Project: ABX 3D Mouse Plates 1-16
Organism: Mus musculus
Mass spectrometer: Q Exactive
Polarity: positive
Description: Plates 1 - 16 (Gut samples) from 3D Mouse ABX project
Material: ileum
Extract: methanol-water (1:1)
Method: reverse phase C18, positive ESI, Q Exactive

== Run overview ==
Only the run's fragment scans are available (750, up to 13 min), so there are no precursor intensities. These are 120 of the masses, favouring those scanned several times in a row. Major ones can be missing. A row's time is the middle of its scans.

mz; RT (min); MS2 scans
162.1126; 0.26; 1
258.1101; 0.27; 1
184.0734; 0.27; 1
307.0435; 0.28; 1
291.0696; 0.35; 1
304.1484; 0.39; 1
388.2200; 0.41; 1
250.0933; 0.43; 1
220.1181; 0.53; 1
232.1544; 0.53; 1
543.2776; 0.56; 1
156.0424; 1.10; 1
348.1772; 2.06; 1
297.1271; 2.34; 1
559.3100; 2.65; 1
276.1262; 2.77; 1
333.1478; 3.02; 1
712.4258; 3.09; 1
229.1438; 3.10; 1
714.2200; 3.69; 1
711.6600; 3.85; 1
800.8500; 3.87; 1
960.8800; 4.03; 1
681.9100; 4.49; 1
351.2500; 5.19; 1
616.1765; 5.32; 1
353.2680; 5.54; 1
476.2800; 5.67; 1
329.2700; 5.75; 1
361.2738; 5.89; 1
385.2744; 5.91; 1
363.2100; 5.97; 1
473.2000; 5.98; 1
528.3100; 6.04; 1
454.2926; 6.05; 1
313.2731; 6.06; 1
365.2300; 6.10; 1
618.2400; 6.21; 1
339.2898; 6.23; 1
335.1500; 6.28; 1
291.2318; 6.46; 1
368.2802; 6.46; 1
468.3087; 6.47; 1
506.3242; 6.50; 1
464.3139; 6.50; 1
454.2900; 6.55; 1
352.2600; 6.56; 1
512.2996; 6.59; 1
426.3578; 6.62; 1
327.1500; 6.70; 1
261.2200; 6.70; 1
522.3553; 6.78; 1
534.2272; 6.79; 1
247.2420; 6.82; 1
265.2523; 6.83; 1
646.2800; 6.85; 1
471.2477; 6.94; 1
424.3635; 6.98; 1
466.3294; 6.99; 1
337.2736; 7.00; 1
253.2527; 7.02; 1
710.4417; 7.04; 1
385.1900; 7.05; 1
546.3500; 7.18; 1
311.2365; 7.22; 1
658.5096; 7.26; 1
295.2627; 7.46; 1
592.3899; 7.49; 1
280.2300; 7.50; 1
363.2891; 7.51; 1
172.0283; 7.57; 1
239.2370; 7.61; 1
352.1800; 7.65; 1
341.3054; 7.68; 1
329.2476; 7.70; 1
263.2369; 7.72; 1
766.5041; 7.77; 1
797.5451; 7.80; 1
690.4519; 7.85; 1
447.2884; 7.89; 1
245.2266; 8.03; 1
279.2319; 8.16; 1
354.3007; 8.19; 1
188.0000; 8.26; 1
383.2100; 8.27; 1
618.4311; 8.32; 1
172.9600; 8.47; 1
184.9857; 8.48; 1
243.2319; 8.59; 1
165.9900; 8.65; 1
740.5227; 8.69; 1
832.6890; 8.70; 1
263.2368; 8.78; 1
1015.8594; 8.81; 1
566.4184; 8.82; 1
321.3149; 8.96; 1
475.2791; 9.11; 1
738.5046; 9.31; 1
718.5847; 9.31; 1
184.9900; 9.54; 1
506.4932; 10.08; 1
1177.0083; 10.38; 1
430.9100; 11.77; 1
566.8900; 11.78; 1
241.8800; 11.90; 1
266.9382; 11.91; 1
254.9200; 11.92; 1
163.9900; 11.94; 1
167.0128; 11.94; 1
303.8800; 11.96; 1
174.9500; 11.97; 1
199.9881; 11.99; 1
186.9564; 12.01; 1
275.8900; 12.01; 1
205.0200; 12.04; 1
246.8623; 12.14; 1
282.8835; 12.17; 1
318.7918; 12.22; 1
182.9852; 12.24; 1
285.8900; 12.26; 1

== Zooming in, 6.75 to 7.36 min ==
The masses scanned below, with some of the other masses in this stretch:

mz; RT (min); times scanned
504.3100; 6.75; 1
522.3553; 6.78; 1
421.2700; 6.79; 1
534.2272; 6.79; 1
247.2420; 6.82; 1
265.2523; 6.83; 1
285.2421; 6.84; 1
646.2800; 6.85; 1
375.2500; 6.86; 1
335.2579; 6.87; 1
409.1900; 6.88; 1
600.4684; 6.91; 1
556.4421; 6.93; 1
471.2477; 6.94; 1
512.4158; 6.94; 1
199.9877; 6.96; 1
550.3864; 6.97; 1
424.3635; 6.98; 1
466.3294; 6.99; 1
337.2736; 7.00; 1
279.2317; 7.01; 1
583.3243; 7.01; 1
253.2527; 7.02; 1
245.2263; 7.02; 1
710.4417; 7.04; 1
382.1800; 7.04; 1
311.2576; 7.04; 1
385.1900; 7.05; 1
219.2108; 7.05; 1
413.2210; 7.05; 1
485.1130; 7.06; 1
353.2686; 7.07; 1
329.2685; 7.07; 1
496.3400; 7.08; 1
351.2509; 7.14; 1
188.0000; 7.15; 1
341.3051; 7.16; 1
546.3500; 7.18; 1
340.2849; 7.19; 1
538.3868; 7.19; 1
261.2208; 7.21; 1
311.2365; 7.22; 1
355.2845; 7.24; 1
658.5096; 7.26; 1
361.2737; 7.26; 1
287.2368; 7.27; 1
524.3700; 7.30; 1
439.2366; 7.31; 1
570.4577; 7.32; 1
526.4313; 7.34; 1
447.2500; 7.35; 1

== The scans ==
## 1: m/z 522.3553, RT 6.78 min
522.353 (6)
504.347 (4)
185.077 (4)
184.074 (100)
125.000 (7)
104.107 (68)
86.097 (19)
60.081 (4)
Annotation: Lipid: LPC 18:1 (C26H52NO7P, [M+H]+). Double-bond position and branching are not determined.
Assigned peaks: 522.353 = precursor; 504.347 = C26H51NO6P+; 184.074 = C5H15NO4P+; 125.000 = C2H6O4P+; 104.107 = C5H14NO+; 86.097 = C5H12N+

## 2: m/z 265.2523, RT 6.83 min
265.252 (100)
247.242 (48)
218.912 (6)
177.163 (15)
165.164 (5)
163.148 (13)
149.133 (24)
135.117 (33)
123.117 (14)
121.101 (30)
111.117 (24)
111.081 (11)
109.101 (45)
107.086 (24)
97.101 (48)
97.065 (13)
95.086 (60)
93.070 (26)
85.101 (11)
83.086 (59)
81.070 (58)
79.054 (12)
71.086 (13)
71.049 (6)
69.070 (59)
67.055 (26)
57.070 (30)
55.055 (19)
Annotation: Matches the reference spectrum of FA 18:1: C18H34O2, ion [M+H-H2O]+. Compound class: fatty acid.
Assigned peaks: 265.252 = precursor; 247.242 = C18H31+; 177.163 = C13H21+; 165.164 = C12H21+; 163.148 = C12H19+; 149.133 = C11H17+; 135.117 = C10H15+; 123.117 = C9H15+; 121.101 = C9H13+; 111.117 = C8H15+; 111.081 = C7H11O+; 109.101 = C8H13+; 107.086 = C8H11+; 97.101 = C7H13+; 97.065 = C6H9O+; 95.086 = C7H11+; 93.070 = C7H9+; 85.101 = C6H13+; 83.086 = C6H11+; 81.070 = C6H9+; 79.054 = C6H7+; 71.086 = C5H11+; 71.049 = C4H7O+; 69.070 = C5H9+; 67.055 = C5H7+; 57.070 = C4H9+; 55.055 = C4H7+

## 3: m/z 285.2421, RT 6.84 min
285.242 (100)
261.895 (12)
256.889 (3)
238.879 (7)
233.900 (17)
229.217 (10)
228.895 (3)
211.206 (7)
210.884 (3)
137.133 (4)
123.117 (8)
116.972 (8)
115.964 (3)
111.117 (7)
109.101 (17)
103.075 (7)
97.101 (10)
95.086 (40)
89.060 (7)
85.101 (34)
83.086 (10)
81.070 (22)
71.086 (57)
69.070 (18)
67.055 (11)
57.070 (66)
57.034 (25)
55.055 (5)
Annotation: Lipid MG 14:0 (C17H34O4, [M+H-H2O]+), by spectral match. Compound class: monoacylglycerol.
Assigned peaks: 285.242 = precursor; 229.217 = C14H29O2+; 211.206 = C14H27O+; 137.133 = C10H17+; 123.117 = C9H15+; 111.117 = C8H15+; 109.101 = C8H13+; 103.075 = C5H11O2+; 97.101 = C7H13+; 95.086 = C7H11+; 85.101 = C6H13+; 83.086 = C6H11+; 81.070 = C6H9+; 71.086 = C5H11+; 69.070 = C5H9+; 67.055 = C5H7+; 57.070 = C4H9+; 57.034 = C3H5O+; 55.055 = C4H7+

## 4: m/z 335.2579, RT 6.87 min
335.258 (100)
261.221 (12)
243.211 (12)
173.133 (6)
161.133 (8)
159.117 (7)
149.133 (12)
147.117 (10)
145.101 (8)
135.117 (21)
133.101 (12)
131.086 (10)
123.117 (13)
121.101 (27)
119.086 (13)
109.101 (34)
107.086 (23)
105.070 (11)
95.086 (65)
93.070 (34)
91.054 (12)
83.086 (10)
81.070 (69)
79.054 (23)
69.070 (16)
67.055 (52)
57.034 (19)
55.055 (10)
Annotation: The ion is C21H35O3+. (p = 1.00).
Assigned peaks: 335.258 = precursor; 261.221 = C18H29O+; 243.211 = C18H27+; 173.133 = C13H17+; 161.133 = C12H17+; 159.117 = C12H15+; 149.133 = C11H17+; 147.117 = C11H15+; 145.101 = C11H13+; 135.117 = C10H15+; 133.101 = C10H13+; 131.086 = C10H11+; 123.117 = C9H15+; 121.101 = C9H13+; 119.086 = C9H11+; 109.101 = C8H13+; 107.086 = C8H11+; 105.070 = C8H9+; 95.086 = C7H11+; 93.070 = C7H9+; 91.054 = C7H7+; 83.086 = C6H11+; 81.070 = C6H9+; 79.054 = C6H7+; 69.070 = C5H9+; 67.055 = C5H7+; 57.034 = C3H5O+; 55.055 = C4H7+

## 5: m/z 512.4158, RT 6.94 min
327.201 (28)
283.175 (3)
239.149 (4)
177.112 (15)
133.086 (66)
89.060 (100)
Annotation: Ion C26H58NO8+, likely [M+NH4]+ of C26H54O8; structure open. (p = 0.96). Class: Organooxygen compounds.
Assigned peaks: 327.201 = C14H31O8+; 177.112 = C8H17O4+; 133.086 = C6H13O3+; 89.060 = C4H9O2+

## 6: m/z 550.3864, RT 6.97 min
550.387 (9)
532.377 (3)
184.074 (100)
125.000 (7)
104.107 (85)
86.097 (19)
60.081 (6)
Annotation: lysophosphatidylcholine; LPC 20:1; C28H56NO7P; [M+H]+.
Assigned peaks: 550.387 = precursor; 184.074 = C5H15NO4P+; 125.000 = C2H6O4P+; 104.107 = C5H14NO+; 86.097 = C5H12N+; 60.081 = C3H10N+

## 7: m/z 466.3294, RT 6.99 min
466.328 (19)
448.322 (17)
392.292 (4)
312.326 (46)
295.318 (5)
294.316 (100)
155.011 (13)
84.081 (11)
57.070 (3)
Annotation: Ion C23H49NO6P+, likely [M+H]+ of C23H48NO6P; structure open. (p = 0.96).
Assigned peaks: 466.328 = precursor; 392.292 = C20H43NO4P+; 312.326 = C20H42NO+; 294.316 = C20H40N+; 155.011 = C3H8O5P+; 84.081 = C5H10N+

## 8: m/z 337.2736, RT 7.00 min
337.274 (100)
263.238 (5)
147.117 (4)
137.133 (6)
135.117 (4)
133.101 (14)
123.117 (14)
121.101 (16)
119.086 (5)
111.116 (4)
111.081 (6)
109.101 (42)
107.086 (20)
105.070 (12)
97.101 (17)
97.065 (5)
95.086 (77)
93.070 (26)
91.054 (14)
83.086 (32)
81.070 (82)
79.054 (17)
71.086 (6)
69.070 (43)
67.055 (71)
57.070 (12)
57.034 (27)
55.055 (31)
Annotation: The ion is C21H37O3+. (p = 1.00).
Assigned peaks: 337.274 = precursor; 147.117 = C11H15+; 137.133 = C10H17+; 135.117 = C10H15+; 133.101 = C10H13+; 123.117 = C9H15+; 121.101 = C9H13+; 119.086 = C9H11+; 111.116 = C8H15+; 111.081 = C7H11O+; 109.101 = C8H13+; 107.086 = C8H11+; 105.070 = C8H9+; 97.101 = C7H13+; 97.065 = C6H9O+; 95.086 = C7H11+; 93.070 = C7H9+; 91.054 = C7H7+; 83.086 = C6H11+; 81.070 = C6H9+; 79.054 = C6H7+; 71.086 = C5H11+; 69.070 = C5H9+; 67.055 = C5H7+; 57.070 = C4H9+; 57.034 = C3H5O+; 55.055 = C4H7+

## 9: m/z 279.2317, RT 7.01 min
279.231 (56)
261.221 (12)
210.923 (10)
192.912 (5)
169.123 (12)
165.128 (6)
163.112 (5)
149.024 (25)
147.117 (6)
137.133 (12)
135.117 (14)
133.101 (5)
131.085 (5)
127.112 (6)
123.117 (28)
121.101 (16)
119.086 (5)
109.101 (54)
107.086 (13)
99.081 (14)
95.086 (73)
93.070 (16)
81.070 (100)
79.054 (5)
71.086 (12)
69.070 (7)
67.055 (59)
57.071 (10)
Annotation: The ion is C18H31O2+. (p = 1.00).
Assigned peaks: 279.231 = precursor; 261.221 = C18H29O+; 169.123 = C10H17O2+; 165.128 = C11H17O+; 163.112 = C11H15O+; 147.117 = C11H15+; 137.133 = C10H17+; 135.117 = C10H15+; 133.101 = C10H13+; 131.085 = C10H11+; 127.112 = C8H15O+; 123.117 = C9H15+; 121.101 = C9H13+; 119.086 = C9H11+; 109.101 = C8H13+; 107.086 = C8H11+; 99.081 = C6H11O+; 95.086 = C7H11+; 93.070 = C7H9+; 81.070 = C6H9+; 79.054 = C6H7+; 71.086 = C5H11+; 69.070 = C5H9+; 67.055 = C5H7+; 57.071 = C4H9+

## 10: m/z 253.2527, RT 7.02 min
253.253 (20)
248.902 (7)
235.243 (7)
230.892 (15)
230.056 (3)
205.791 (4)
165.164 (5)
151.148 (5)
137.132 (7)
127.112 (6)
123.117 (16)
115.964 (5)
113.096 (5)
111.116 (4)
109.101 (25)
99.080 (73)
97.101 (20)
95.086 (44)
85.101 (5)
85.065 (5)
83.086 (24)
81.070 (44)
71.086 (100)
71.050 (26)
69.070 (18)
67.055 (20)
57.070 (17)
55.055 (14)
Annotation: The ion is C17H33O+. (p = 1.00).
Assigned peaks: 253.253 = precursor; 235.243 = C17H31+; 165.164 = C12H21+; 151.148 = C11H19+; 137.132 = C10H17+; 127.112 = C8H15O+; 123.117 = C9H15+; 113.096 = C7H13O+; 109.101 = C8H13+; 99.080 = C6H11O+; 97.101 = C7H13+; 95.086 = C7H11+; 85.101 = C6H13+; 85.065 = C5H9O+; 83.086 = C6H11+; 81.070 = C6H9+; 71.086 = C5H11+; 71.050 = C4H7O+; 69.070 = C5H9+; 67.055 = C5H7+; 57.070 = C4H9+; 55.055 = C4H7+

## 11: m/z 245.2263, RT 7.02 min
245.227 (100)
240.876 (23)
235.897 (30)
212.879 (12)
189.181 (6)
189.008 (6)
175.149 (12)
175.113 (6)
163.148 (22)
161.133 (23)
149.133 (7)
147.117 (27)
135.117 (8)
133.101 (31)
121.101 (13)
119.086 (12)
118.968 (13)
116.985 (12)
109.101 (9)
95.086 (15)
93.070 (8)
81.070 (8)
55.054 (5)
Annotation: The ion is C18H29+. (p = 1.00).
Assigned peaks: 245.227 = precursor; 175.149 = C13H19+; 163.148 = C12H19+; 161.133 = C12H17+; 149.133 = C11H17+; 147.117 = C11H15+; 135.117 = C10H15+; 133.101 = C10H13+; 121.101 = C9H13+; 119.086 = C9H11+; 109.101 = C8H13+; 95.086 = C7H11+; 93.070 = C7H9+; 81.070 = C6H9+; 55.054 = C4H7+
Structure candidates for C18H30O [M+H-H2O]+, most likely first: octadeca-7,9,12,15-tetraen-6-ol, CCC=CCC=CCC=CC=CC(O)CCCCC, p=12%; octadeca-4,6,9,12-tetraen-3-ol, CCCCCC=CCC=CCC=CC=CC(O)CC, p=3%; none of these, p=85%

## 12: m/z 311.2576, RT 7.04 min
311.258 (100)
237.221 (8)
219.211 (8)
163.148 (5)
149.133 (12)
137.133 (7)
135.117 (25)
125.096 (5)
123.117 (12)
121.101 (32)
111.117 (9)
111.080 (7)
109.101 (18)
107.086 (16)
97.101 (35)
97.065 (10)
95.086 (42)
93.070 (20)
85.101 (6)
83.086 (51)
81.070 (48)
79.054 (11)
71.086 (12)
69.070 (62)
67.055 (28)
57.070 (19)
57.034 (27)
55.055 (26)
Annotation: The ion is C19H35O3+. (p = 1.00). Class: Glycerolipids.
Assigned peaks: 311.258 = precursor; 237.221 = C16H29O+; 219.211 = C16H27+; 163.148 = C12H19+; 149.133 = C11H17+; 137.133 = C10H17+; 135.117 = C10H15+; 125.096 = C8H13O+; 123.117 = C9H15+; 121.101 = C9H13+; 111.117 = C8H15+; 111.080 = C7H11O+; 109.101 = C8H13+; 107.086 = C8H11+; 97.101 = C7H13+; 97.065 = C6H9O+; 95.086 = C7H11+; 93.070 = C7H9+; 85.101 = C6H13+; 83.086 = C6H11+; 81.070 = C6H9+; 79.054 = C6H7+; 71.086 = C5H11+; 69.070 = C5H9+; 67.055 = C5H7+; 57.070 = C4H9+; 57.034 = C3H5O+; 55.055 = C4H7+

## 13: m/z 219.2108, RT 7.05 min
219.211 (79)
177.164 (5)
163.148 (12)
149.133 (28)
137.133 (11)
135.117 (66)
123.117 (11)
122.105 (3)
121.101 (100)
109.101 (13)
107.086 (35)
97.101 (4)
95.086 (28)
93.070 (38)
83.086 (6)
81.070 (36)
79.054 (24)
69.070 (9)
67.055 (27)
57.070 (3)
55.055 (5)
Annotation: The ion is C16H27+. May be an in-source fragment. (p = 0.99).
Assigned peaks: 219.211 = precursor; 177.164 = C13H21+; 163.148 = C12H19+; 149.133 = C11H17+; 137.133 = C10H17+; 135.117 = C10H15+; 123.117 = C9H15+; 121.101 = C9H13+; 109.101 = C8H13+; 107.086 = C8H11+; 97.101 = C7H13+; 95.086 = C7H11+; 93.070 = C7H9+; 83.086 = C6H11+; 81.070 = C6H9+; 79.054 = C6H7+; 69.070 = C5H9+; 67.055 = C5H7+; 55.055 = C4H7+

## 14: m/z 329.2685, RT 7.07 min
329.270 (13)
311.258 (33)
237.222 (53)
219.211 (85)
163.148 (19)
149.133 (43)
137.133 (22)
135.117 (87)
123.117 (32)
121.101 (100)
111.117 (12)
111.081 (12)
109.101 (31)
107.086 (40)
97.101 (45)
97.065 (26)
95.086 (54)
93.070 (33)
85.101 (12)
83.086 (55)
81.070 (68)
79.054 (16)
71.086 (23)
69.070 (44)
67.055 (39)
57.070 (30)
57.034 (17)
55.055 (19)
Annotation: Ion C19H37O4+, likely [M+H]+ of C19H36O4; structure open. (p = 0.97). Class: Glycerolipids.
Assigned peaks: 329.270 = precursor; 311.258 = C19H35O3+; 237.222 = C16H29O+; 219.211 = C16H27+; 163.148 = C12H19+; 149.133 = C11H17+; 137.133 = C10H17+; 135.117 = C10H15+; 123.117 = C9H15+; 121.101 = C9H13+; 111.117 = C8H15+; 111.081 = C7H11O+; 109.101 = C8H13+; 107.086 = C8H11+; 97.101 = C7H13+; 97.065 = C6H9O+; 95.086 = C7H11+; 93.070 = C7H9+; 85.101 = C6H13+; 83.086 = C6H11+; 81.070 = C6H9+; 79.054 = C6H7+; 71.086 = C5H11+; 69.070 = C5H9+; 67.055 = C5H7+; 57.070 = C4H9+; 57.034 = C3H5O+; 55.055 = C4H7+

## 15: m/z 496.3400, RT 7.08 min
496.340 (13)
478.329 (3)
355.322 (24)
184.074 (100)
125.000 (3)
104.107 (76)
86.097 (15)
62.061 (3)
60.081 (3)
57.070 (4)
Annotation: The ion is C24H51NO7P+. (p = 1.00). Class: Glycerophospholipids.
Assigned peaks: 496.340 = precursor; 355.322 = C22H43O3+; 184.074 = C5H15NO4P+; 104.107 = C5H14NO+; 86.097 = C5H12N+

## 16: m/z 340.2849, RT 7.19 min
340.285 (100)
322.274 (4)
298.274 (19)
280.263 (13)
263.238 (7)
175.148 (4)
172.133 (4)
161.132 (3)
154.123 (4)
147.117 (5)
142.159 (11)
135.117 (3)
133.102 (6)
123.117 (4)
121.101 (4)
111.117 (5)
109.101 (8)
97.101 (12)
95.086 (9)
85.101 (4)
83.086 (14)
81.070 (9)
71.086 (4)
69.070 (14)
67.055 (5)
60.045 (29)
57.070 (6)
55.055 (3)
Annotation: Ion C20H38NO3+, likely [M+H]+ of C20H37NO3; structure open. (p = 0.80).
Assigned peaks: 340.285 = precursor; 322.274 = C20H36NO2+; 298.274 = C18H36NO2+; 280.263 = C18H34NO+; 263.238 = C18H31O+; 175.148 = C13H19+; 172.133 = C9H18NO2+; 161.132 = C12H17+; 154.123 = C9H16NO+; 147.117 = C11H15+; 142.159 = C9H20N+; 135.117 = C10H15+; 133.102 = C10H13+; 123.117 = C9H15+; 121.101 = C9H13+; 111.117 = C8H15+; 109.101 = C8H13+; 97.101 = C7H13+; 95.086 = C7H11+; 85.101 = C6H13+; 83.086 = C6H11+; 81.070 = C6H9+; 71.086 = C5H11+; 69.070 = C5H9+; 67.055 = C5H7+; 60.045 = C2H6NO+; 57.070 = C4H9+; 55.055 = C4H7+

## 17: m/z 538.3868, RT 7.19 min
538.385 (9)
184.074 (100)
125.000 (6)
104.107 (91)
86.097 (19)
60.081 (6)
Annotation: Lipid: LPC 19:0 (C27H56NO7P, [M+H]+).
Assigned peaks: 538.385 = precursor; 184.074 = C5H15NO4P+; 125.000 = C2H6O4P+; 104.107 = C5H14NO+; 86.097 = C5H12N+; 60.081 = C3H10N+

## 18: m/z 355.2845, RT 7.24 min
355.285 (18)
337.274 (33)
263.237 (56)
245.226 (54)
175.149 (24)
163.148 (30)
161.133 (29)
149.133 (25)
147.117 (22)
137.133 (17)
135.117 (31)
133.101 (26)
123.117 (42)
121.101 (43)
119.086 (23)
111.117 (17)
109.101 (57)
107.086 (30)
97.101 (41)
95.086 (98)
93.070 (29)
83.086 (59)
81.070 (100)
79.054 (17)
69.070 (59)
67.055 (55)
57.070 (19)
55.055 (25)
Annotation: Ion C21H39O4+, likely [M+H]+ of C21H38O4; structure open. (p = 0.95). Class: Fatty Acyls.
Assigned peaks: 355.285 = precursor; 337.274 = C21H37O3+; 263.237 = C18H31O+; 245.226 = C18H29+; 175.149 = C13H19+; 163.148 = C12H19+; 161.133 = C12H17+; 149.133 = C11H17+; 147.117 = C11H15+; 137.133 = C10H17+; 135.117 = C10H15+; 133.101 = C10H13+; 123.117 = C9H15+; 121.101 = C9H13+; 119.086 = C9H11+; 111.117 = C8H15+; 109.101 = C8H13+; 107.086 = C8H11+; 97.101 = C7H13+; 95.086 = C7H11+; 93.070 = C7H9+; 83.086 = C6H11+; 81.070 = C6H9+; 79.054 = C6H7+; 69.070 = C5H9+; 67.055 = C5H7+; 57.070 = C4H9+; 55.055 = C4H7+

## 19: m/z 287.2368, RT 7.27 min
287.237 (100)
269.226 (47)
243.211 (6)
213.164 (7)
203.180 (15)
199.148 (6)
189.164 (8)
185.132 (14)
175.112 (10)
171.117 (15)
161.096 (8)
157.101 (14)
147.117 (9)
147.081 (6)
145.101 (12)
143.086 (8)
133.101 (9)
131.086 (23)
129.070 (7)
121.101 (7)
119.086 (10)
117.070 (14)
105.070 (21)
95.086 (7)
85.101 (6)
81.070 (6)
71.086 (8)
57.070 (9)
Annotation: The ion is C20H31O+. (p = 1.00).
Assigned peaks: 287.237 = precursor; 269.226 = C20H29+; 243.211 = C18H27+; 213.164 = C16H21+; 203.180 = C15H23+; 199.148 = C15H19+; 189.164 = C14H21+; 185.132 = C14H17+; 175.112 = C12H15O+; 171.117 = C13H15+; 161.096 = C11H13O+; 157.101 = C12H13+; 147.117 = C11H15+; 147.081 = C10H11O+; 145.101 = C11H13+; 143.086 = C11H11+; 133.101 = C10H13+; 131.086 = C10H11+; 129.070 = C10H9+; 121.101 = C9H13+; 119.086 = C9H11+; 117.070 = C9H9+; 105.070 = C8H9+; 95.086 = C7H11+; 85.101 = C6H13+; 81.070 = C6H9+; 71.086 = C5H11+; 57.070 = C4H9+

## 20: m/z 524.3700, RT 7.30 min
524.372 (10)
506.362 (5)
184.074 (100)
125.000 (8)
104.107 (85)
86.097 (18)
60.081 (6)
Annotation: [M+H]+ of LPC 18:0, C26H54NO7P (rule-based lipid annotation).
Assigned peaks: 524.372 = precursor; 506.362 = C26H53NO6P+; 184.074 = C5H15NO4P+; 125.000 = C2H6O4P+; 104.107 = C5H14NO+; 86.097 = C5H12N+; 60.081 = C3H10N+

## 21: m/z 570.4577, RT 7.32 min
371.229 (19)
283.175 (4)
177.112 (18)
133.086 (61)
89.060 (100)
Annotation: Ion C29H64NO9+, likely [M+NH4]+ of C29H60O9; structure open. (p = 0.96). Class: Organooxygen compounds.
Assigned peaks: 371.229 = C16H35O9+; 177.112 = C8H17O4+; 133.086 = C6H13O3+; 89.060 = C4H9O2+
Structure candidates for C29H60O9 [M+NH4]+, most likely first: CCCCCCCCCCCC(C)OCCOCCOCCOCCOCCOCCOCCOCCO, p=26%; CCCCCCCCCCCCCOCCOCCOCCOCCOCCOCCOCCOCCO, p=14%; CCCCCCCCCCC(CC)OCCOCCOCCOCCOCCOCCOCCOCCO (in silico), p=4%; CCCCCCC(CCCCCC)OCCOCCOCCOCCOCCOCCOCCOCCO (in silico), p=3%; none of these, p=53%

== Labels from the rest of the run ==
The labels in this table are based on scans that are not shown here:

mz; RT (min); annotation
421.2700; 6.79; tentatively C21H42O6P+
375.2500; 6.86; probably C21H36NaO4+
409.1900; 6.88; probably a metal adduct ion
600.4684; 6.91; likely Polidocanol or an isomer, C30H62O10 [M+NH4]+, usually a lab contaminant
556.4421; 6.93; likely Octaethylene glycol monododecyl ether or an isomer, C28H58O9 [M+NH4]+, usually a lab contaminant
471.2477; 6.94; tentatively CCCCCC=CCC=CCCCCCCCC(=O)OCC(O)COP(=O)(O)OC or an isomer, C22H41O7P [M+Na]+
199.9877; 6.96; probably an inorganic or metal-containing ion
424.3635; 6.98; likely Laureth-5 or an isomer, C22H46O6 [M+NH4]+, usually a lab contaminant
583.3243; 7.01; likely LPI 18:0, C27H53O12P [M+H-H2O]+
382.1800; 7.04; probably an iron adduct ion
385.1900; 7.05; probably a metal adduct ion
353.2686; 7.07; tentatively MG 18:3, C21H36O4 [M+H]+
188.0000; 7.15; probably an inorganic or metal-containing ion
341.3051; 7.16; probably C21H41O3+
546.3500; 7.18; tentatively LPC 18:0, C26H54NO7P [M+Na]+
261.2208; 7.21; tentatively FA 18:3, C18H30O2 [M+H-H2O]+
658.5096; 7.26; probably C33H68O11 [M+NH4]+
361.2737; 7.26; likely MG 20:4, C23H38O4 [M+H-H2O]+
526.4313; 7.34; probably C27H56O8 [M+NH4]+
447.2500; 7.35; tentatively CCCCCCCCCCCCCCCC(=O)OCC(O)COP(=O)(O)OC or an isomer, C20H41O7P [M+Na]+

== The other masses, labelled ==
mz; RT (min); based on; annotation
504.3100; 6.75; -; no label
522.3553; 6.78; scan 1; LPC 18:1, C26H52NO7P [M+H]+
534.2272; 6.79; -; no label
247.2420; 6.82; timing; probably [M+H-2H2O]+ of the molecule that gives 265.2523 (putatively FA 18:1)
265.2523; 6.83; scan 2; putatively FA 18:1, C18H34O2 [M+H-H2O]+
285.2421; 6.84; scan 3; putatively MG 14:0, C17H34O4 [M+H-H2O]+
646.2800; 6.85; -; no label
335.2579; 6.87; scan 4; C21H35O3+
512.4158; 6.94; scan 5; probably C26H54O8 [M+NH4]+, in a PEG-type series, so probably a contaminant
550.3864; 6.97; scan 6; LPC 20:1, C28H56NO7P [M+H]+
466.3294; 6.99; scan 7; probably C23H48NO6P [M+H]+
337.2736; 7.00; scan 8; C21H37O3+
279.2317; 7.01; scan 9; C18H31O2+
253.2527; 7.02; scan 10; C17H33O+
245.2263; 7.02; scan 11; C18H29+
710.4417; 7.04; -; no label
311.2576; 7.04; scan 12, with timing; probably [M+H-H2O]+ of the molecule that gives 329.2685 (C19H36O4)
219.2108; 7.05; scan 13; C16H27+
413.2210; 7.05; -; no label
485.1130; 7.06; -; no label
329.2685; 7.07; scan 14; probably C19H36O4 [M+H]+
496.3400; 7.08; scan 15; C24H51NO7P+
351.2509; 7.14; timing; probably [M+Na]+ of the molecule that gives 329.2685 (C19H36O4)
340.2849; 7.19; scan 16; probably C20H37NO3 [M+H]+
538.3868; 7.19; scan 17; LPC 19:0, C27H56NO7P [M+H]+
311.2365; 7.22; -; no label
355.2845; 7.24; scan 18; probably C21H38O4 [M+H]+
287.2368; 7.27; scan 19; C20H31O+
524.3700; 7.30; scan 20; LPC 18:0, C26H54NO7P [M+H]+
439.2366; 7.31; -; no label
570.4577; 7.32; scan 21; probably C29H60O9 [M+NH4]+

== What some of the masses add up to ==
- At 6.83 min, 2 masses probably come from one molecule, putatively FA 18:1 (C18H34O2): 265.2523 [M+H-H2O]+ and 247.2420 [M+H-2H2O]+.
- At 7.07 min, 3 masses probably come from one molecule, C19H36O4: 329.2685 [M+H]+, 351.2509 [M+Na]+ and 311.2576 [M+H-H2O]+.